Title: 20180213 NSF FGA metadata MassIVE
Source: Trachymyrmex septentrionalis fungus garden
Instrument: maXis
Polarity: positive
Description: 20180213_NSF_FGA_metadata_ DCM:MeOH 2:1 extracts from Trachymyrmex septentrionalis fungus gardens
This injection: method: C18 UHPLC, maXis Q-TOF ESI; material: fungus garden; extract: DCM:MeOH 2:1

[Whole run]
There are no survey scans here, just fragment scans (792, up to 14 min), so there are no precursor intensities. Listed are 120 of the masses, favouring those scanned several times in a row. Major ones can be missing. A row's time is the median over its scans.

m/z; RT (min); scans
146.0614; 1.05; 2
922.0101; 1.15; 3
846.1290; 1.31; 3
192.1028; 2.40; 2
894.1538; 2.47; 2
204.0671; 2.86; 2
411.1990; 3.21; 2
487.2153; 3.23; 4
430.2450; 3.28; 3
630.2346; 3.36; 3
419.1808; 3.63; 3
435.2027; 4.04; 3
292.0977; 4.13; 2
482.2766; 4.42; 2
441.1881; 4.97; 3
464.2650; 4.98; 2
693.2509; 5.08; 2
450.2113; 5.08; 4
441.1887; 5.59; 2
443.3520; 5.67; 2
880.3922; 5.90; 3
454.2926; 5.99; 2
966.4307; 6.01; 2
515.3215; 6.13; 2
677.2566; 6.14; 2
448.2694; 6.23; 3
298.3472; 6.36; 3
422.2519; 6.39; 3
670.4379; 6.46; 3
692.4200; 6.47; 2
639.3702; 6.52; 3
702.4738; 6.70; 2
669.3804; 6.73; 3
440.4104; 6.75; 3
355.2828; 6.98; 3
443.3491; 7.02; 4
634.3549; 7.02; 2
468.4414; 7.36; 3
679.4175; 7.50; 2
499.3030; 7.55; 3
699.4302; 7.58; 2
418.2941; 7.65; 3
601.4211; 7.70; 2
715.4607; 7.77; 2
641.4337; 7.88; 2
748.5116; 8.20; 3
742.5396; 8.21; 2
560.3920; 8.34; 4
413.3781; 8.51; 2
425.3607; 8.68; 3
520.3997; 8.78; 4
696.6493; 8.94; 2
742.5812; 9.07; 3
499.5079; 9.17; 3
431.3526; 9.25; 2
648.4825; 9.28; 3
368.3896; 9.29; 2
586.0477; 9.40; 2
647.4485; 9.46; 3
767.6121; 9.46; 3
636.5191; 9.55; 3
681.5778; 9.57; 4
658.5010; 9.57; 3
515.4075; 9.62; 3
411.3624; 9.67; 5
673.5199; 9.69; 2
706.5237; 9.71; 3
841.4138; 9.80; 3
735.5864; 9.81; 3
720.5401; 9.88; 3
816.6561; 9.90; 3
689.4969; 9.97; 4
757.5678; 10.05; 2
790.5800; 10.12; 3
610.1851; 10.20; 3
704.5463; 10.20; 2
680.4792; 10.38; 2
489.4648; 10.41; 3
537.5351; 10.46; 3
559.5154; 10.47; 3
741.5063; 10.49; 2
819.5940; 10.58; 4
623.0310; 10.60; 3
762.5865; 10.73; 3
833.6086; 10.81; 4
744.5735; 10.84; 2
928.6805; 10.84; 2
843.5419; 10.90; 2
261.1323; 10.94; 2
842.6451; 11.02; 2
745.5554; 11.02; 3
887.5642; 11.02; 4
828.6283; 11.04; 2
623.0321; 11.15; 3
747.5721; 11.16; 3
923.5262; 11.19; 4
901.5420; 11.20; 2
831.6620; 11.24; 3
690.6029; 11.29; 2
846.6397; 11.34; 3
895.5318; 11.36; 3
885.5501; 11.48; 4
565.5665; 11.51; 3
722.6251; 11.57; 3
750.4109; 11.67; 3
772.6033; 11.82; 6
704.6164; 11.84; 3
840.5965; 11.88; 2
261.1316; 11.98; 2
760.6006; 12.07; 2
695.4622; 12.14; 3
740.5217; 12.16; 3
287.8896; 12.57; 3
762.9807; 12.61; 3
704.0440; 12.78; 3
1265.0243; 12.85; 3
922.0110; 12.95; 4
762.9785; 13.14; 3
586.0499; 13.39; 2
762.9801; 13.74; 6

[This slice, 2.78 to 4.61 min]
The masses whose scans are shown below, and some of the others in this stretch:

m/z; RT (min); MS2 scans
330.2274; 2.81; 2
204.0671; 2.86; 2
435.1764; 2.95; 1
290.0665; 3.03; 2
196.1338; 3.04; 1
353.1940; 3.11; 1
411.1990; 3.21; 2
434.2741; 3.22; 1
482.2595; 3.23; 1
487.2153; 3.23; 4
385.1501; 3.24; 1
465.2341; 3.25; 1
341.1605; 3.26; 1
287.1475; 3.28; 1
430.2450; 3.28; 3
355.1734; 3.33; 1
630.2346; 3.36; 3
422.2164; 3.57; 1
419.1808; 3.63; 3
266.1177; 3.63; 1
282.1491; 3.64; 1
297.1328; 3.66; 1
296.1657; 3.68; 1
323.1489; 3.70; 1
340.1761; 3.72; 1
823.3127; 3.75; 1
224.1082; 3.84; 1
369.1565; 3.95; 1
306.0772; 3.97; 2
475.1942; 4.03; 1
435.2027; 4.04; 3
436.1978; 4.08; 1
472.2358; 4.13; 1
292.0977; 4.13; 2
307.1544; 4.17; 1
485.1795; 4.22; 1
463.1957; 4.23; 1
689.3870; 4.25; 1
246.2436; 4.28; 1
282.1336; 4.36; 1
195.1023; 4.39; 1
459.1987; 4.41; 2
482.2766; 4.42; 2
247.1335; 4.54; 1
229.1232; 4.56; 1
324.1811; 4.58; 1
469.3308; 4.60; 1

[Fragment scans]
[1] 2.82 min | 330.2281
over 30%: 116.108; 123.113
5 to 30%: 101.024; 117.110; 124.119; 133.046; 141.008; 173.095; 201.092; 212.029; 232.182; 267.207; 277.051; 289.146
Tentative composition C17H32NO5+. This scan alone may not settle the call. Some main peaks are unassigned, so the spectrum may be mixed.

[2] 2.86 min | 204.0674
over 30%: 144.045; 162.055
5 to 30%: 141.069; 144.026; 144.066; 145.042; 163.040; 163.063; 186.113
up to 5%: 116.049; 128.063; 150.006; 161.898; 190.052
Formula candidates: C8H11FNO4+ 0.98. The first would be C8H10FNO4 as [M+H]+. If C8H11FNO4+: assigned product ions: 190.052 C7H9FNO4+, 163.040 C6H8FO4+, 162.055 C6H9FNO3+, 144.066 C6H10NO3+, 144.045 C6H7FNO2+. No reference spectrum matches.

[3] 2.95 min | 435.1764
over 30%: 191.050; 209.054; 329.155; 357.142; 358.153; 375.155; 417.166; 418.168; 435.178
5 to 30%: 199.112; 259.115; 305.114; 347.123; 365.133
Losses from the precursor: H2O to 417.166, C2H4O2 to 375.155. No confident formula. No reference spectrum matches.

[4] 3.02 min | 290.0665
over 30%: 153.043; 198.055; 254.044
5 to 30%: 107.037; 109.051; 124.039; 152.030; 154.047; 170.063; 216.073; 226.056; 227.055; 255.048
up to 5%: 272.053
Likely formula C14H11NO6 ([M+H]+, ion C14H12NO6+). Likely class: Benzene and substituted derivatives.
Possible structures for C14H11NO6 [M+H]+ (probability):
  5-(3-carboxy-4-hydroxyanilino)-2-hydroxybenzoic acid, O=C(O)c1cc(Nc2ccc(O)c(C(=O)O)c2)ccc1O: 17%
  something else: 83%
Annotated peaks:
  m/z 124.039 C6H6NO2+
  m/z 198.055 C12H8NO2+
  m/z 254.044 C14H8NO4+
  m/z 272.053 C14H10NO5+

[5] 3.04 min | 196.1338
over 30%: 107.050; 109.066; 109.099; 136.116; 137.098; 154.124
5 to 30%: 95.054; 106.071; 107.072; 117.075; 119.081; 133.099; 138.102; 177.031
Ion formula C11H18NO2+; adduct and structure open. This scan alone may not settle the call. Some main peaks are unassigned, so the spectrum may be mixed.

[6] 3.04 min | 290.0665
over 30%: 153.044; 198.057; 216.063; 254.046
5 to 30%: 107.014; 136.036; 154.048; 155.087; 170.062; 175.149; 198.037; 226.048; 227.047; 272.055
Tentative composition C14H12NO6+. Some main peaks are unassigned, so the spectrum may be mixed.

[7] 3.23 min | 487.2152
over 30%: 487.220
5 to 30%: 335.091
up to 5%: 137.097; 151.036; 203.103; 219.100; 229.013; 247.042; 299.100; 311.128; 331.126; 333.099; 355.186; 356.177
By mass alone: 137.097 C9H13O+. No confident formula. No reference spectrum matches.

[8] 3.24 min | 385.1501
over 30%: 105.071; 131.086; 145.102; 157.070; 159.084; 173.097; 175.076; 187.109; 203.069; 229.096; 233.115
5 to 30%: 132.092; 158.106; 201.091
By mass alone: 145.102 C11H13+, 131.086 C10H11+. No confident formula. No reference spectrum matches.

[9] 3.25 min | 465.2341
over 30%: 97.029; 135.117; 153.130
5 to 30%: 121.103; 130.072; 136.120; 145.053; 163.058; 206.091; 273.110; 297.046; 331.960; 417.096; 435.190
By mass alone: 135.117 C10H15+, 97.029 C5H5O2+. No confident formula. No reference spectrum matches.

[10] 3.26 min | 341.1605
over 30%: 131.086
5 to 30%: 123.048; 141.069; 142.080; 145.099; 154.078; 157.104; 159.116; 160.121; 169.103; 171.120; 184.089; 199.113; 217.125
By mass alone: 141.069 C11H9+, 131.086 C10H11+. No confident formula. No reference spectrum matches.

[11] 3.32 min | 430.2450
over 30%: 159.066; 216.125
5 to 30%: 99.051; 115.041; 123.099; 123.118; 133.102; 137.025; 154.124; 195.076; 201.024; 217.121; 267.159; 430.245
Ion formula C21H36NO8+; adduct and structure open. This scan alone may not settle the call.

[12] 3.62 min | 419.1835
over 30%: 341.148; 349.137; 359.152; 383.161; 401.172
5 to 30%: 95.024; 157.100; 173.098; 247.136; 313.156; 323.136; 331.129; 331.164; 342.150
Losses from the precursor: H2O to 401.172, 2 H2O to 383.161. Formula candidates: C18H31N2O7S+ 0.31. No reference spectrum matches.

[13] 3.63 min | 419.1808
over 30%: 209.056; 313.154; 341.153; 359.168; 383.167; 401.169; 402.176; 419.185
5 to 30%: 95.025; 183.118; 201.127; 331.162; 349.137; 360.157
Losses from the precursor: H2O to 401.169. No confident formula. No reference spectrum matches.

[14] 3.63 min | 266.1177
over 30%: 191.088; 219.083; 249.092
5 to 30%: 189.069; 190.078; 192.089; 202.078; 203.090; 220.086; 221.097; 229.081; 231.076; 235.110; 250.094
Ion formula C17H16NO2+; adduct and structure open.

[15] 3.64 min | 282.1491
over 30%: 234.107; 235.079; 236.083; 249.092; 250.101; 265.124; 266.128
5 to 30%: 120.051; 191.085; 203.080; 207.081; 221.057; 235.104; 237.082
Ion formula C18H20NO2+; adduct and structure open. Some main peaks are unassigned, so the spectrum may be mixed.

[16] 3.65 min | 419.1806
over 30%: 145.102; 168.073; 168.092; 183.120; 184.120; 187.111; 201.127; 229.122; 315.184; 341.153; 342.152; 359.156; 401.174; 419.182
By mass alone: 145.102 C11H13+. No confident formula. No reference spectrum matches.

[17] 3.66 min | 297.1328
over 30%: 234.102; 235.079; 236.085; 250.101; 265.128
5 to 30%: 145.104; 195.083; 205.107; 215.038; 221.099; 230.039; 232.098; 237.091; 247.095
No confident formula. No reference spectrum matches.

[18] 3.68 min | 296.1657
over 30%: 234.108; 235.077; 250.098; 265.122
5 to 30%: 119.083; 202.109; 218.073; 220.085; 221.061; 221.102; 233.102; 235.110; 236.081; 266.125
Ion formula C19H22NO2+; adduct and structure open.
Annotated peaks:
  m/z 265.122 C18H17O2+

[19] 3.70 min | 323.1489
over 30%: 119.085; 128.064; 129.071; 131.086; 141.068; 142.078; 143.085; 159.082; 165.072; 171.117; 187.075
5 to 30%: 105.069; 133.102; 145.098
Likely formula C17H22O6 ([M+H]+, ion C17H23O6+).
Annotated peaks:
  m/z 105.069 C8H9+
  m/z 119.085 C9H11+
  m/z 129.071 C10H9+
  m/z 131.086 C10H11+
  m/z 133.102 C10H13+
  m/z 141.068 C11H9+
  m/z 143.085 C11H11+
  m/z 171.117 C13H15+
  m/z 187.075 C12H11O2+

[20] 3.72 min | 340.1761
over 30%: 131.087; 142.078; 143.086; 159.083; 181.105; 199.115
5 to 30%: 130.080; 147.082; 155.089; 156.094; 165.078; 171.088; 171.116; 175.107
Appears at about the same time as scan 19, and together they fit one molecule, C17H22O6, as [M+H]+ there and [M+NH4]+ here. So this ion is probably C17H26NO6+.

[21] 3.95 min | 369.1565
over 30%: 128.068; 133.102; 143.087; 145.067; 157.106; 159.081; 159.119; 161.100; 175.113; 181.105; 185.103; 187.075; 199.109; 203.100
By mass alone: 133.102 C10H13+. No confident formula. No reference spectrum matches.

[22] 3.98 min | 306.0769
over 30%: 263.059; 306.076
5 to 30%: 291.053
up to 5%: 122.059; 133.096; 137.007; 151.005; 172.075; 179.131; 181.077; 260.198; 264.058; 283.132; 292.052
Formula candidates: C12H18Cl2N3O2+ 0.09. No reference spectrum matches.

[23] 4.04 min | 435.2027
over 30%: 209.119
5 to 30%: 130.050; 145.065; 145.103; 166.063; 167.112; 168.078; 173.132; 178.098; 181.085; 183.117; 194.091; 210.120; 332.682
By mass alone: 173.132 C13H17+, 130.050 C5H8NO3+. No confident formula. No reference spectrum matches.

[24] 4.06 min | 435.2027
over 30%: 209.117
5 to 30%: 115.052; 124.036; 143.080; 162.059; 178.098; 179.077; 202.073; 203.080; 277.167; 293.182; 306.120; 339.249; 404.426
No confident formula. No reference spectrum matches.

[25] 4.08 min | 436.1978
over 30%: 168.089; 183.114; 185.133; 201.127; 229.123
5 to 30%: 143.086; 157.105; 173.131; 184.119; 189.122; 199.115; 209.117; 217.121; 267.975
Tentative composition C22H30NO8+.
Annotated peaks:
  m/z 143.086 C11H11+
  m/z 173.131 C13H17+
  m/z 185.133 C14H17+
  m/z 201.127 C14H17O+
  m/z 209.117 C12H17O3+
  m/z 217.121 C14H17O2+
  m/z 229.123 C15H17O2+

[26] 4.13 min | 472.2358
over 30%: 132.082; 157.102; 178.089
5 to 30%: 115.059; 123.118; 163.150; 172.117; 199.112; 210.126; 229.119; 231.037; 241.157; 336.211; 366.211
By mass alone: 157.102 C12H13+. No confident formula. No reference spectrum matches.

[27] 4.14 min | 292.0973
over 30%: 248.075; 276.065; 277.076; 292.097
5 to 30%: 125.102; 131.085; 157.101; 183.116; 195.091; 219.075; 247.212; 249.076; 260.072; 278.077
Tentative composition C18H14NO3+.

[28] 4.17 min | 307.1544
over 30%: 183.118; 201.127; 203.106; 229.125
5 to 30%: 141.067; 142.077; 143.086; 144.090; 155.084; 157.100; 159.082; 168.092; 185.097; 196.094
Ion formula C17H23O5+; adduct and structure open.
Possible structures for C17H22O5 [M+H]+ (probability):
  Matricin, CC(=O)OC1CC(C)=C2C=CC(C)(O)C2C2OC(=O)C(C)C12: 6%
  Gaillardin, C=C1C(=O)OC2C=C(C)C3C(OC(C)=O)CC(C)(O)C3CC12: 4%
  something else: 90%
Annotated peaks:
  m/z 143.086 C11H11+
  m/z 155.084 C12H11+
  m/z 157.100 C12H13+
  m/z 183.118 C14H15+
  m/z 185.097 C13H13O+
  m/z 201.127 C14H17O+
  m/z 203.106 C13H15O2+

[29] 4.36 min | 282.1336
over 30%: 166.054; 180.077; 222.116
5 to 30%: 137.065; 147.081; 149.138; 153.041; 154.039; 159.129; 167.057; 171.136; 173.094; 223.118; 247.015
By mass alone: 149.138 C5H17N4O+. No confident formula. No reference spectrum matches.

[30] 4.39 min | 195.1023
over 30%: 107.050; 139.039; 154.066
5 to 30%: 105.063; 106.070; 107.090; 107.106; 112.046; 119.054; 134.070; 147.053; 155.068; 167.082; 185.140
Likely formula C11H14O3 ([M+H]+, ion C11H15O3+). Some main peaks are unassigned, so the spectrum may be mixed.

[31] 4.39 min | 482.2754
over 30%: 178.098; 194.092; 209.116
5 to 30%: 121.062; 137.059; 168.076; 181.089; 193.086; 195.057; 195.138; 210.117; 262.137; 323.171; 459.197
No confident formula. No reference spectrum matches.

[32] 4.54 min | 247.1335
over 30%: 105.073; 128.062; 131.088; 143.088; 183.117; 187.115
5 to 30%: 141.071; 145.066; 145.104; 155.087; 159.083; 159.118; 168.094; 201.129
Ion formula C15H19O3+; adduct and structure open. This ion alone may not settle the call. Some main peaks are unassigned, so the spectrum may be mixed.

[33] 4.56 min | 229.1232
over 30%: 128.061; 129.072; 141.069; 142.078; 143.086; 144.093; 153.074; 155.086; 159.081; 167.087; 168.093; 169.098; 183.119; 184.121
Ion formula C15H17O2+; adduct and structure open.
Annotated peaks:
  m/z 141.069 C11H9+
  m/z 143.086 C11H11+
  m/z 155.086 C12H11+
  m/z 159.081 C11H11O+
  m/z 167.087 C13H11+

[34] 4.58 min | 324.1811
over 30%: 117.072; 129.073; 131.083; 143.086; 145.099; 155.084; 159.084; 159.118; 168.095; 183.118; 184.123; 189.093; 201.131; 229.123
Likely formula C17H22O5 ([M+NH4]+, ion C17H26NO5+).

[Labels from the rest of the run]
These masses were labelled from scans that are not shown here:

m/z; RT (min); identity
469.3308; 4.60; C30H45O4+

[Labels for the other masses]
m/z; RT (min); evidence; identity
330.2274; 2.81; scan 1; tentatively C17H32NO5+ (the spectrum may be mixed)
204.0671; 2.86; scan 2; no label
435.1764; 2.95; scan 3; no label
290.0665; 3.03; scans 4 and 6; probably C14H11NO6 [M+H]+
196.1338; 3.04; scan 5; probably C11H18NO2+ (the spectrum may be mixed)
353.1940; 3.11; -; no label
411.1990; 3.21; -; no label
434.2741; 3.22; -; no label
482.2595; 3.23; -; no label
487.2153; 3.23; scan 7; no label
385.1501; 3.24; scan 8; no label
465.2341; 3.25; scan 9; no label
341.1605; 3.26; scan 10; no label
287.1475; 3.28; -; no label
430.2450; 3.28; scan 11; probably C21H36NO8+
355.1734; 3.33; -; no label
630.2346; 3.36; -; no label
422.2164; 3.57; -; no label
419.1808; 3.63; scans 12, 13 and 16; no label
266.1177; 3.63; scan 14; probably C17H16NO2+
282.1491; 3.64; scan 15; probably C18H20NO2+ (the spectrum may be mixed)
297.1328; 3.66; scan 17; no label
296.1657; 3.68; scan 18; C19H22NO2+
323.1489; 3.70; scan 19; probably C17H22O6 [M+H]+
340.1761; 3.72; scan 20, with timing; probably [M+NH4]+ of the molecule that gives 323.1489 (C17H22O6)
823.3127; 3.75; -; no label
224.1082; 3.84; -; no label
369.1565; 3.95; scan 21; no label
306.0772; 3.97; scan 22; no label
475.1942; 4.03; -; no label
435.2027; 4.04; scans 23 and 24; no label
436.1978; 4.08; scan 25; tentatively C22H30NO8+
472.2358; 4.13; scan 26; no label
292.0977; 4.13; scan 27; tentatively C18H14NO3+
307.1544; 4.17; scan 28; C17H23O5+
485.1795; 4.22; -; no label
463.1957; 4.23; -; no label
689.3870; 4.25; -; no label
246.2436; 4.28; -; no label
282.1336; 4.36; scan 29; no label
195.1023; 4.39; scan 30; probably C11H14O3 [M+H]+ (the spectrum may be mixed)
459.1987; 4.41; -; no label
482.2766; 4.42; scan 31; no label
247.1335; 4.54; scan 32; probably C15H19O3+ (the spectrum may be mixed)
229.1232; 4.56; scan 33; C15H17O2+
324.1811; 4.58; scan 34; probably C17H22O5 [M+NH4]+

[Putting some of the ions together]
- At 3.70 min, 2 masses probably come from one molecule, C17H22O6: 323.1489 [M+H]+ and 340.1761 [M+NH4]+.